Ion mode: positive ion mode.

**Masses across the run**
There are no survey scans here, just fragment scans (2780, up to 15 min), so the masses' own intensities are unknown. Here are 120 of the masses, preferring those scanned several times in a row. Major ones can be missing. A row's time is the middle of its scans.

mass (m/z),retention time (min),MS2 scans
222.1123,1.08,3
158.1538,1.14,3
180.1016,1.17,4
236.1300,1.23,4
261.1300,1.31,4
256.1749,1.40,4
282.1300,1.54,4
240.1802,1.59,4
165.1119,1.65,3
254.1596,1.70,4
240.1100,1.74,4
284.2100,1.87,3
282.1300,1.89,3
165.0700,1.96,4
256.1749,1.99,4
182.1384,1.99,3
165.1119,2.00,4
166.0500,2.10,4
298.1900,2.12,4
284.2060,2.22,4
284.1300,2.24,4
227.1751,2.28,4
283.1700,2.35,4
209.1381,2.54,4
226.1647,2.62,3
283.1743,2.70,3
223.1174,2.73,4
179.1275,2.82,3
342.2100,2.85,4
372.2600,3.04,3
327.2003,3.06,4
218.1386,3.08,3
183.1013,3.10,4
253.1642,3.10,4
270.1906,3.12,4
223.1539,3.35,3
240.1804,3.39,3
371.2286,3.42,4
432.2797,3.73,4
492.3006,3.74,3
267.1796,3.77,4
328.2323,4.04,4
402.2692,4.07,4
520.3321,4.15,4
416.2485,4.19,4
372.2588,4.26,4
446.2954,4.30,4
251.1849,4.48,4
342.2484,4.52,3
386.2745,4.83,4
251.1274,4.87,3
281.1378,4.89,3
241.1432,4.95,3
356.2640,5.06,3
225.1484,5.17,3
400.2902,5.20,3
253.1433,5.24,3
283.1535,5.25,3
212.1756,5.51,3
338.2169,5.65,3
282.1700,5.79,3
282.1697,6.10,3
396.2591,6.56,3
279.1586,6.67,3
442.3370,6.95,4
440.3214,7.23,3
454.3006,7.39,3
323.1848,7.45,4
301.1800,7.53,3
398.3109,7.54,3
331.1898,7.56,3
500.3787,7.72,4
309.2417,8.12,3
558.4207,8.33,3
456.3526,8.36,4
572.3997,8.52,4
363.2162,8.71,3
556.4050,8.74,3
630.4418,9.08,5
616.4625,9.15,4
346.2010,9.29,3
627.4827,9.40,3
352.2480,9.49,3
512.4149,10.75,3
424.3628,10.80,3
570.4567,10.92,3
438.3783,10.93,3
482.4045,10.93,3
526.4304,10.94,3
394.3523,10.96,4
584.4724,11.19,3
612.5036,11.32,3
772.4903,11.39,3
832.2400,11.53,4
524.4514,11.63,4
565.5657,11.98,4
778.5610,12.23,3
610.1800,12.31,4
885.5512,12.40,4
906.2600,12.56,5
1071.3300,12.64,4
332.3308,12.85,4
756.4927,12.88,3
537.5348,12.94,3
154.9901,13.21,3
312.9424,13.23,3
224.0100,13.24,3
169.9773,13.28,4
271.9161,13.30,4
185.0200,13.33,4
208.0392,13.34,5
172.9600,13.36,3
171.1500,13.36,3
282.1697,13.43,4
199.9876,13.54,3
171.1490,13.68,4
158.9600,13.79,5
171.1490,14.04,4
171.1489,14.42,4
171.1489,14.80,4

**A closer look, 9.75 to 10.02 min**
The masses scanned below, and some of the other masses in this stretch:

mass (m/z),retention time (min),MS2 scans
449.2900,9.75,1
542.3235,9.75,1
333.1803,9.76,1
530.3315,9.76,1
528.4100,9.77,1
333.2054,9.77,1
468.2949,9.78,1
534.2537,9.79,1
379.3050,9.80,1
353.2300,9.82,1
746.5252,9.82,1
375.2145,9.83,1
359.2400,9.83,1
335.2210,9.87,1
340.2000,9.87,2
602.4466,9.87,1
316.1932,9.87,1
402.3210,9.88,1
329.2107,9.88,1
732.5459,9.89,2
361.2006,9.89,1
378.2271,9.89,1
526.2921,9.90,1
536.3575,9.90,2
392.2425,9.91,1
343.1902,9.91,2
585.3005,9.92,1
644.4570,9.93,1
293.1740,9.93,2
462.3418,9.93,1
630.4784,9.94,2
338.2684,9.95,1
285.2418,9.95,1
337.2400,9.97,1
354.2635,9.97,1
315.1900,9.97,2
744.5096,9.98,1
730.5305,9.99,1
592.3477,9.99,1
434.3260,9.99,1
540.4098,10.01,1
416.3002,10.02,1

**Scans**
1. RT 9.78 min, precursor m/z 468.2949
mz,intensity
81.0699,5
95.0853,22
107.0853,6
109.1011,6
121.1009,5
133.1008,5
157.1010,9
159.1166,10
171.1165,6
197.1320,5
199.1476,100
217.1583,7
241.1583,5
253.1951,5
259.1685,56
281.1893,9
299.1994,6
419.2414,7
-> Ion formula probably C25H42NO7+.
Assigned peaks: 81.0699: C6H9+; 95.0853: C7H11+; 107.0853: C8H11+; 109.1011: C8H13+; 157.1010: C12H13+; 171.1165: C13H15+; 197.1320: C15H17+; 199.1476: C15H19+; 217.1583: C15H21O+; 241.1583: C17H21O+; 253.1951: C19H25+; 259.1685: C17H23O2+; 419.2414: C24H35O6+

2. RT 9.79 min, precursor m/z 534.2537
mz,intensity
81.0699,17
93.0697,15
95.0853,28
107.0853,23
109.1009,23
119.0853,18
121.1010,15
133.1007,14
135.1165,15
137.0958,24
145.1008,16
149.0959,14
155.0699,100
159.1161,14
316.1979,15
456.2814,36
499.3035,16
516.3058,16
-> Likely formula C24H36O12 ([M+NH4]+, ion C24H40NO12+).
Structure candidates for C24H36O12 [M+NH4]+, most likely first: 37% CC1CC(=O)OC(C)CC(=O)OC(C)CC(=O)OC(C)CC(=O)OC(C)CC(=O)OC(C)CC(=O)O1; 63% other
Assigned peaks: 81.0699: C6H9+; 93.0697: C7H9+; 95.0853: C7H11+; 107.0853: C8H11+; 109.1009: C8H13+; 119.0853: C9H11+; 135.1165: C10H15+; 137.0958: C9H13O+; 149.0959: C10H13O+; 155.0699: C8H11O3+

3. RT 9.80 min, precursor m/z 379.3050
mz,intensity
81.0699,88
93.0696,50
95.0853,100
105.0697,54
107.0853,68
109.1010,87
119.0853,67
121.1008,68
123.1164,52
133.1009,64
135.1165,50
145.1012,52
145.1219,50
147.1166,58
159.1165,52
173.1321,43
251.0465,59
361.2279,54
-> Ion formula probably C20H43O6+. This spectrum alone may not be enough to confirm it.
Structure candidates for C20H42O6 [M+H]+, most likely first: 24% 2-[2-[2-[2-(2-decoxyethoxy)ethoxy]ethoxy]ethoxy]ethanol, CCCCCCCCCCOCCOCCOCCOCCOCCO; 76% other
Assigned peaks: 81.0699: C6H9+; 93.0696: C7H9+; 95.0853: C7H11+; 105.0697: C8H9+; 107.0853: C8H11+; 109.1010: C8H13+; 119.0853: C9H11+; 123.1164: C9H15+; 135.1165: C10H15+; 145.1219: C8H17O2+; 173.1321: C13H17+

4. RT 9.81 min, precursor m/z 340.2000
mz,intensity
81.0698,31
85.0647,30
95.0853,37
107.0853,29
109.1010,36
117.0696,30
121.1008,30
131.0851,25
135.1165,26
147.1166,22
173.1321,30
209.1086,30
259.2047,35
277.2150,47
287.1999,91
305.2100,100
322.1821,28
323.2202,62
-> Small ions: 173.1321 C13H17+, 135.1165 C10H15+, 131.0851 C10H11+, 117.0696 C9H9+, 109.1010 C8H13+, 107.0853 C8H11+, 95.0853 C7H11+, 85.0647 C5H9O+, 81.0698 C6H9+.

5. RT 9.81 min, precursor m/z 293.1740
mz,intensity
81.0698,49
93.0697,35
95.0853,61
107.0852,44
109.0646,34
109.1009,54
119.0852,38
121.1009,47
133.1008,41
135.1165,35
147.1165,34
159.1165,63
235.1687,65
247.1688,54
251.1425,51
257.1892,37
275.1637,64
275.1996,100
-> Ion formula C17H25O4+; adduct and structure open.
Assigned peaks: 81.0698: C6H9+; 93.0697: C7H9+; 95.0853: C7H11+; 107.0852: C8H11+; 109.0646: C7H9O+; 109.1009: C8H13+; 119.0852: C9H11+; 135.1165: C10H15+; 235.1687: C15H23O2+ (C2H2O2 lost); 247.1688: C16H23O2+ (CH2O2 lost); 275.1637: C17H23O3+ (H2O lost)

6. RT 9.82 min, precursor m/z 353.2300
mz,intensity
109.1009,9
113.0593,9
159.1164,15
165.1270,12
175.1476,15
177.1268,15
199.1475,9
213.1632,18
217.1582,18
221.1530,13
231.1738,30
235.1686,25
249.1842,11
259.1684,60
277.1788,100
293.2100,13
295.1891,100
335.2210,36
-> Likely formula C20H32O5 ([M+H]+, ion C20H33O5+).
Assigned peaks: 109.1009: C8H13+; 113.0593: C6H9O2+; 165.1270: C11H17O+; 175.1476: C13H19+; 177.1268: C12H17O+; 217.1582: C15H21O+; 221.1530: C14H21O2+; 231.1738: C16H23O+; 235.1686: C15H23O2+; 249.1842: C16H25O2+; 259.1684: C17H23O2+; 277.1788: C17H25O3+ (C3H8O2 lost); 293.2100: C18H29O3+ (C2H4O2 lost); 295.1891: C17H27O4+ (C3H6O lost); 335.2210: C20H31O4+ (H2O lost)

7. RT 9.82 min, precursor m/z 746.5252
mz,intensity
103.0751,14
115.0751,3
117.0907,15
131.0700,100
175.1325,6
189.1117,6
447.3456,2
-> Likely formula C36H72O14 ([M+NH4]+, ion C36H76NO14+).
Structure candidates for C36H72O14 [M+NH4]+, most likely first: 10% CC(O)COC(C)COC(C)COC(C)COC(C)COC(C)COC(C)COC(C)COC(C)COC(C)COC(C)COC(C)C(=O)O (in silico); 5% CC(O)COC(C)COC(C)COC(C)COC(C)COC(C)COC(C)COC(C)COC(C)COC(C)COC(C)COCCC(=O)O; 85% other
Assigned peaks: 103.0751: C5H11O2+; 117.0907: C6H13O2+; 131.0700: C6H11O3+; 175.1325: C9H19O3+; 189.1117: C9H17O4+

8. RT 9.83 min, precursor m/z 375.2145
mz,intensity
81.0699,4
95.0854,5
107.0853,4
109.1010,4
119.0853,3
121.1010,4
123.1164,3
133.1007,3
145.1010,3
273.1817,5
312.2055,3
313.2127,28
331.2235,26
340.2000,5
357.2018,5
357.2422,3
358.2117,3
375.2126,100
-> Likely formula C20H32O5 ([M+Na]+, ion C20H32NaO5+).
Structure candidates for C20H32O5 [M+Na]+, most likely first: 15% Neorustmicin D, CCC1OC(=O)C(C)C(O)C(=O)CC(C)=CC(C)C(O)C(C)=CC1C; 8% Narbonolide, CCC1OC(=O)C(C)C(=O)C(C)C(O)C(C)CC(C)C(=O)C=CC1C; 7% Neorustmicin C, CCC1OC(=O)C(C)C(O)C(C)=CC(=O)CC(C)C(O)C(C)=CC1C; 70% other
Assigned peaks: 81.0699: C6H9+; 95.0854: C7H11+; 107.0853: C8H11+; 109.1010: C8H13+; 119.0853: C9H11+; 123.1164: C9H15+; 273.1817: C16H26NaO2+; 312.2055: C19H29NaO2+•; 313.2127: C19H30NaO2+ (CH2O3 lost); 331.2235: C19H32NaO3+ (CO2 lost); 357.2018: C20H30NaO4+ (H2O lost); 358.2117: C20H31NaO4+•; 375.2126: C20H32NaO5+ precursor

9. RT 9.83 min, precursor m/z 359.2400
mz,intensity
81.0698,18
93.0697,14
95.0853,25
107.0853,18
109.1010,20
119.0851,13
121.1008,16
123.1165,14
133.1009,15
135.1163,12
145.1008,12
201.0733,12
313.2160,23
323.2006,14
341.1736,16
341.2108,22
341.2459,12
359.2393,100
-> Small ions: 135.1163 C10H15+, 123.1165 C9H15+, 119.0851 C9H11+, 109.1010 C8H13+, 107.0853 C8H11+, 95.0853 C7H11+, 93.0697 C7H9+, 81.0698 C6H9+.

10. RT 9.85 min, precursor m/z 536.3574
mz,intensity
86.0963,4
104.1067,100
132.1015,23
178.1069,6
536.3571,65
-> Ion formula C30H50NO7+; adduct and structure open. A better scan would help confirm this.
Assigned peaks: 86.0963: C5H12N+; 104.1067: C5H14NO+; 132.1015: C6H14NO2+; 178.1069: C7H16NO4+; 536.3571: C30H50NO7+ precursor

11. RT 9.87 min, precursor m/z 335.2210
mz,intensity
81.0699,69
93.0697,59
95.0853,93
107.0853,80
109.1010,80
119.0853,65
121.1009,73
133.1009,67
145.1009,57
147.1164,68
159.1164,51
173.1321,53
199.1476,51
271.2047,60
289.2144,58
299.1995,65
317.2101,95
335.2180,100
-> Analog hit: a known compound | CC1CCC2(CO)C(C(=O)O)=CCCC2C1(C)CCC(CO)CCO | [M+H-2H2O]+ | delta +15.9949 | +O. That gives C20H31O4+. Suggests an extra oxygen (hydroxylated or oxidized form). The link is tentative.
Assigned peaks: 81.0699: C6H9+; 93.0697: C7H9+; 95.0853: C7H11+; 107.0853: C8H11+; 109.1010: C8H13+; 119.0853: C9H11+; 173.1321: C13H17+; 199.1476: C15H19+; 271.2047: C19H27O+ (CH2O2 + H2O lost); 299.1995: C20H27O2+ (2 H2O lost); 317.2101: C20H29O3+ (H2O lost); 335.2180: C20H31O4+ precursor

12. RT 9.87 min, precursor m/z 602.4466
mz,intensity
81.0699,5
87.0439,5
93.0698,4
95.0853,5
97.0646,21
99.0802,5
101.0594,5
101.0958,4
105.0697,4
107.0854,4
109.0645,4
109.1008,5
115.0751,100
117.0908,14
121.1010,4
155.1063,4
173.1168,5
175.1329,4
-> Ion formula probably C29H64NO11+.
Structure candidates for C29H60O11 [M+NH4]+, most likely first: 6% CC(O)COC(C)COC(C)COC(C)COC(C)COC(C)COC(C)COC(C)COC(C)COCCO (in silico); 5% CC(CO)OCC(C)OCC(C)OCC(C)OCC(C)OCC(C)OCC(C)OCC(C)OCC(C)OCCO (in silico); 4% CCOCC(O)COC(C)COC(C)COC(C)COC(C)COC(C)COC(C)COC(C)COC(C)CO; 3% CC(O)COC(C)COC(C)COC(C)COC(C)COC(C)COC(C)COC(C)COC(C)COC(C)O (in silico); 82% other
Assigned peaks: 81.0699: C6H9+; 87.0439: C4H7O2+; 95.0853: C7H11+; 97.0646: C6H9O+; 99.0802: C6H11O+; 101.0594: C5H9O2+; 101.0958: C6H13O+; 109.1008: C8H13+; 115.0751: C6H11O2+; 117.0908: C6H13O2+; 155.1063: C9H15O2+; 173.1168: C9H17O3+

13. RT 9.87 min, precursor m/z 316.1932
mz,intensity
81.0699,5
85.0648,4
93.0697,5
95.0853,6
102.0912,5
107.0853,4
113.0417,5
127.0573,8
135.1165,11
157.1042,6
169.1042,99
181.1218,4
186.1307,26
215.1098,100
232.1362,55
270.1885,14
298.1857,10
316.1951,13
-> Likely formula C16H29NO3S ([M+H]+, ion C16H30NO3S+).
Assigned peaks: 81.0699: C6H9+; 85.0648: C5H9O+; 93.0697: C7H9+; 95.0853: C7H11+; 102.0912: C5H12NO+; 107.0853: C8H11+; 113.0417: C6H9S+; 127.0573: C7H11S+; 135.1165: C10H15+; 157.1042: C9H17S+; 169.1042: C10H17S+; 181.1218: C11H17O2+; 186.1307: C10H20NS+; 215.1098: C11H19O2S+; 232.1362: C11H22NO2S+ (C5H8O lost); 270.1885: C15H28NOS+ (CH2O2 lost); 316.1951: C16H30NO3S+ precursor

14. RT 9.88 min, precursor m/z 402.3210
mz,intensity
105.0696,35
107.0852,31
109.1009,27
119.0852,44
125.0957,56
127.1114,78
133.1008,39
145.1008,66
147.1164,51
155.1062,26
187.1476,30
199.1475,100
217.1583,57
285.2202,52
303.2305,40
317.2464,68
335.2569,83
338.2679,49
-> Precursor ion composition C22H44NO5+; no structure assigned.
Assigned peaks: 105.0696: C8H9+; 107.0852: C8H11+; 109.1009: C8H13+; 119.0852: C9H11+; 125.0957: C8H13O+; 127.1114: C8H15O+; 155.1062: C9H15O2+; 187.1476: C14H19+; 199.1475: C15H19+; 217.1583: C15H21O+; 285.2202: C20H29O+; 303.2305: C20H31O2+; 317.2464: C21H33O2+; 335.2569: C21H35O3+; 338.2679: C20H36NO3+

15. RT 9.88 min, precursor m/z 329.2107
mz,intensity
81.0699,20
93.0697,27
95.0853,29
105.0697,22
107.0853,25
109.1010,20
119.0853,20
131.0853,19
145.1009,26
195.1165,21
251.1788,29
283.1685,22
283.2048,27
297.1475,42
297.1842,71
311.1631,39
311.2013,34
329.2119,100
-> Ion formula C21H29O3+; adduct and structure open.
Assigned peaks: 81.0699: C6H9+; 93.0697: C7H9+; 95.0853: C7H11+; 105.0697: C8H9+; 107.0853: C8H11+; 109.1010: C8H13+; 119.0853: C9H11+; 131.0853: C10H11+; 195.1165: C15H15+; 251.1788: C19H23+ (C2H6O3 lost); 283.1685: C19H23O2+ (C2H6O lost); 283.2048: C20H27O+ (CH2O2 lost); 297.1842: C20H25O2+ (CH4O lost); 329.2119: C21H29O3+ precursor

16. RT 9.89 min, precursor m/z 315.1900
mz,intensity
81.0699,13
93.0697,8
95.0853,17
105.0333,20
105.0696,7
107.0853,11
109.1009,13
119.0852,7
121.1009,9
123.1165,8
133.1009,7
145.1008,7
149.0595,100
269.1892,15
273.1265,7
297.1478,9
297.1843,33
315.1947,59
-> Likely calcium adduct ion: CaC15H33NOS+.

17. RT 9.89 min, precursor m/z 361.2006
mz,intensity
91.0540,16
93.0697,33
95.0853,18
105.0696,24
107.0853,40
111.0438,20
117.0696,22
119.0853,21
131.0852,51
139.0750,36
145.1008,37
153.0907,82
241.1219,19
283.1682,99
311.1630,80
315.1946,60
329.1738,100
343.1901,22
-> Ion formula C21H29O5+; adduct and structure open.
Assigned peaks: 91.0540: C7H7+; 93.0697: C7H9+; 95.0853: C7H11+; 105.0696: C8H9+; 107.0853: C8H11+; 111.0438: C6H7O2+; 117.0696: C9H9+; 119.0853: C9H11+; 131.0852: C10H11+; 139.0750: C8H11O2+; 153.0907: C9H13O2+; 241.1219: C16H17O2+; 283.1682: C19H23O2+ (C2H6O3 lost); 311.1630: C20H23O3+; 315.1946: C20H27O3+ (CH2O2 lost); 329.1738: C20H25O4+ (CH4O lost); 343.1901: C21H27O4+ (H2O lost)

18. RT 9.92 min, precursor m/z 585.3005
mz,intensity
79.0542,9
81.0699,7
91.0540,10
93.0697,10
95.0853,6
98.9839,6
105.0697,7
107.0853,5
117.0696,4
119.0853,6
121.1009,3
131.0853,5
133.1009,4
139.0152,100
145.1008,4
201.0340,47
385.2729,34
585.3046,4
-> Small ions: 131.0853 C10H11+, 119.0853 C9H11+, 107.0853 C8H11+, 105.0697 C8H9+, 95.0853 C7H11+, 93.0697 C7H9+, 91.0540 C7H7+, 81.0699 C6H9+, 79.0542 C6H7+.

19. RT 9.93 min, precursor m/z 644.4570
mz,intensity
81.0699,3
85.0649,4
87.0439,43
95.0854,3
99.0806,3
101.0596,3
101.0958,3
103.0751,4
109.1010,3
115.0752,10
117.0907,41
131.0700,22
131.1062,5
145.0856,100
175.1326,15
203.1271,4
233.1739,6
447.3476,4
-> Likely formula C31H62O12 ([M+NH4]+, ion C31H66NO12+).
Assigned peaks: 87.0439: C4H7O2+; 115.0752: C6H11O2+; 117.0907: C6H13O2+; 131.0700: C6H11O3+; 131.1062: C7H15O2+; 175.1326: C9H19O3+; 233.1739: C12H25O4+

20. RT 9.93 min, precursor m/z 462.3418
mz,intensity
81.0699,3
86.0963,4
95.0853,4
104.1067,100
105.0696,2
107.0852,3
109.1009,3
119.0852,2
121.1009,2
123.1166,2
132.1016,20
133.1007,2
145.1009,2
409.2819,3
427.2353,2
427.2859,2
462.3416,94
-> [M+H]+ of C24H47NO7; a weak lead is LDGCC 14:0, CCCCCCCCCCCCCC(=O)OCC(O)COC(OCC[N+](C)(C)C)C(=O)[O-] or something close to it.
Structure candidates for C24H47NO7 [M+H]+, most likely first: 44% LDGCC 14:0, CCCCCCCCCCCCCC(=O)OCC(O)COC(OCC[N+](C)(C)C)C(=O)[O-]; 56% other
Assigned peaks: 95.0853: C7H11+; 104.1067: C5H14NO+; 132.1016: C6H14NO2+; 462.3416: C24H48NO7+ precursor

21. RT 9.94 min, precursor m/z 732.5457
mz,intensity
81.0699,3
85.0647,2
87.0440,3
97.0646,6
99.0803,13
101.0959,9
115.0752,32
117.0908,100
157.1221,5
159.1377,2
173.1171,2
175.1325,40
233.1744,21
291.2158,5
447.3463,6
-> [M+NH4]+ of C36H74O13; best candidate, uncertain: PPG (12), CC(O)COC(C)COC(C)COC(C)COC(C)COC(C)COC(C)COC(C)COC(C)COC(C)COC(C)COC(C)CO. Class: Organooxygen compounds.
Structure candidates for C36H74O13 [M+NH4]+, most likely first: 68% PPG (12), CC(O)COC(C)COC(C)COC(C)COC(C)COC(C)COC(C)COC(C)COC(C)COC(C)COC(C)COC(C)CO; 5% OCCCOCCCOCCCOCCCOCCCOCCCOCCCOCCCOCCCOCCCOCCCOCCCO; 27% other
Assigned peaks: 97.0646: C6H9O+; 99.0803: C6H11O+; 101.0959: C6H13O+; 115.0752: C6H11O2+; 117.0908: C6H13O2+; 157.1221: C9H17O2+; 175.1325: C9H19O3+; 233.1744: C12H25O4+; 291.2158: C15H31O5+

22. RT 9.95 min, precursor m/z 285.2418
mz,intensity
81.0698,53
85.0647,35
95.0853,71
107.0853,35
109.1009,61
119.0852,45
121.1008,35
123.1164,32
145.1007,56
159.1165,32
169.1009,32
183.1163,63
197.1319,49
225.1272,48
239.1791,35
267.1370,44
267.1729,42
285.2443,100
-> Ion formula C17H33O3+; adduct and structure open. A better scan would help confirm this.
Assigned peaks: 81.0698: C6H9+; 85.0647: C5H9O+; 95.0853: C7H11+; 107.0853: C8H11+; 109.1009: C8H13+; 119.0852: C9H11+; 123.1164: C9H15+; 285.2443: C17H33O3+ precursor

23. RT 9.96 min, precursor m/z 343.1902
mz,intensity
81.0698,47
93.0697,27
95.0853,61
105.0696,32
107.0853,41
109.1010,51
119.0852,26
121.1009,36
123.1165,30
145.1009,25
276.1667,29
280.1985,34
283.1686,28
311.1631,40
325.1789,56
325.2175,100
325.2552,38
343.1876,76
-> Ion formula C21H27O4+; adduct and structure open.
Assigned peaks: 81.0698: C6H9+; 93.0697: C7H9+; 95.0853: C7H11+; 105.0696: C8H9+; 107.0853: C8H11+; 109.1010: C8H13+; 119.0852: C9H11+; 123.1165: C9H15+; 283.1686: C19H23O2+ (C2H4O2 lost); 311.1631: C20H23O3+ (CH4O lost); 325.1789: C21H25O3+ (H2O lost); 343.1876: C21H27O4+ precursor

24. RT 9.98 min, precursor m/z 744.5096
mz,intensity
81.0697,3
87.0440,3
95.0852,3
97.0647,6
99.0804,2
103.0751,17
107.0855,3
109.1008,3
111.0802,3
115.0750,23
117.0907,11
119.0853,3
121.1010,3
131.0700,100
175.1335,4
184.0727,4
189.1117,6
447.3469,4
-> Candidate ion formulas, none certain: C36H74NO14+ 0.58. If right, neutral C36H70O14, [M+NH4]+. Assuming C36H74NO14+: assigned ions: 189.1117 C9H17O4+, 175.1335 C9H19O3+, 131.0700 C6H11O3+, 117.0907 C6H13O2+, 115.0750 C6H11O2+, 103.0751 C5H11O2+, 97.0647 C6H9O+.

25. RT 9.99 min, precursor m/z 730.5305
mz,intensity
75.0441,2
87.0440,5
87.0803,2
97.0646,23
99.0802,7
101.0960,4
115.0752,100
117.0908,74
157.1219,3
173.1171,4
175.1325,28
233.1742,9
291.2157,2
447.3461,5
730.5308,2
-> Likely formula C36H72O13 ([M+NH4]+, ion C36H76NO13+).
Structure candidates for C36H72O13 [M+NH4]+, most likely first: 11% CC(O)COC(C)COC(C)COC(C)COC(C)COC(C)COC(C)COC(C)COC(C)COC(C)COC(C)COCC1CO1 (in silico); 89% other
Assigned peaks: 87.0440: C4H7O2+; 97.0646: C6H9O+; 99.0802: C6H11O+; 115.0752: C6H11O2+; 117.0908: C6H13O2+; 173.1171: C9H17O3+; 175.1325: C9H19O3+; 233.1742: C12H25O4+; 730.5308: C36H76NO13+ precursor

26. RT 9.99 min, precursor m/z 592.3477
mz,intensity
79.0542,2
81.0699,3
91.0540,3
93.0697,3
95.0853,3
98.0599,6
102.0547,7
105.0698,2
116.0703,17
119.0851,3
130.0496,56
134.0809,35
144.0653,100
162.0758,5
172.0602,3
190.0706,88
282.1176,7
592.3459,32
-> Ion formula probably C32H50NO9+. A better scan would help confirm this.
Assigned peaks: 98.0599: C5H8NO+; 102.0547: C4H8NO2+; 116.0703: C5H10NO2+; 130.0496: C5H8NO3+; 134.0809: C5H12NO3+; 144.0653: C6H10NO3+; 162.0758: C6H12NO4+; 190.0706: C7H12NO5+; 282.1176: C10H20NO8+; 592.3459: C32H50NO9+ precursor

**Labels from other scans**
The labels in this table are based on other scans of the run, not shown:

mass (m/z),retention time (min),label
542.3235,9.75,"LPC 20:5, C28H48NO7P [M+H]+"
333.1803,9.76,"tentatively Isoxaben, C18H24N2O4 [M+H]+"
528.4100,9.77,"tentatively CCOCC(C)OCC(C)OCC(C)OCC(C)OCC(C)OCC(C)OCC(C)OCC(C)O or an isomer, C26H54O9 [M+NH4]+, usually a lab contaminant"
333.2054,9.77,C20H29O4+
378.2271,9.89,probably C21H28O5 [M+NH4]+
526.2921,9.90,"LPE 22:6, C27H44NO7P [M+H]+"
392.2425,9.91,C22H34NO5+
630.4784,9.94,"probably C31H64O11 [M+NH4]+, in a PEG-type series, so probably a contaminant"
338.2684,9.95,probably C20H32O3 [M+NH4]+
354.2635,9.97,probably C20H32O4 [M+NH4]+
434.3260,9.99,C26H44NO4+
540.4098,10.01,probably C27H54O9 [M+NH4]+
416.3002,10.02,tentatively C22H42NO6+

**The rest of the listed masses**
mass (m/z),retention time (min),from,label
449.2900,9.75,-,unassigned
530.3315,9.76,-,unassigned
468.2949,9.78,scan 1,tentatively C25H42NO7+
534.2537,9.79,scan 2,probably C24H36O12 [M+NH4]+
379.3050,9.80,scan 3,tentatively C20H43O6+
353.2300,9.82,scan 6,probably C20H32O5 [M+H]+
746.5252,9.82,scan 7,probably C36H72O14 [M+NH4]+
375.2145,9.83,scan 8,probably C20H32O5 [M+Na]+
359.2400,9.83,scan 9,unassigned
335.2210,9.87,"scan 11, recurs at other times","C20H31O4+ (perhaps background, or a peak's tail)"
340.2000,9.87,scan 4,unassigned
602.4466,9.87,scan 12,tentatively C29H64NO11+
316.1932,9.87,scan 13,probably C16H29NO3S [M+H]+
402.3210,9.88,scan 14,C22H44NO5+
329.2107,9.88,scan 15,C21H29O3+
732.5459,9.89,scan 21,"tentatively PPG (12), C36H74O13 [M+NH4]+, usually a lab contaminant"
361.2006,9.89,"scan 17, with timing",probably [M+H]+ of the molecule that gives 378.2271 (C21H28O5)
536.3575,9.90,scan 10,probably C30H50NO7+
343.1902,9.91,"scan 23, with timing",probably [M+H-H2O]+ of the molecule that gives 378.2271 (C21H28O5)
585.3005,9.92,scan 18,unassigned
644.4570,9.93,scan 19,probably C31H62O12 [M+NH4]+
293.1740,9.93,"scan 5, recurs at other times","C17H25O4+ (perhaps background, or a peak's tail)"
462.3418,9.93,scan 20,"tentatively LDGCC 14:0 or an isomer, C24H47NO7 [M+H]+"
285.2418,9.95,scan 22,probably C17H33O3+
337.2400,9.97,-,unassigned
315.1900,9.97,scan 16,probably a calcium adduct ion
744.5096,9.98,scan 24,unassigned
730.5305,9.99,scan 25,probably C36H72O13 [M+NH4]+
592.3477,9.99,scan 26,tentatively C32H50NO9+

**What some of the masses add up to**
- At 9.89 min, 3 masses probably come from one molecule, C21H28O5: 378.2271 [M+NH4]+, 361.2006 [M+H]+ and 343.1902 [M+H-H2O]+.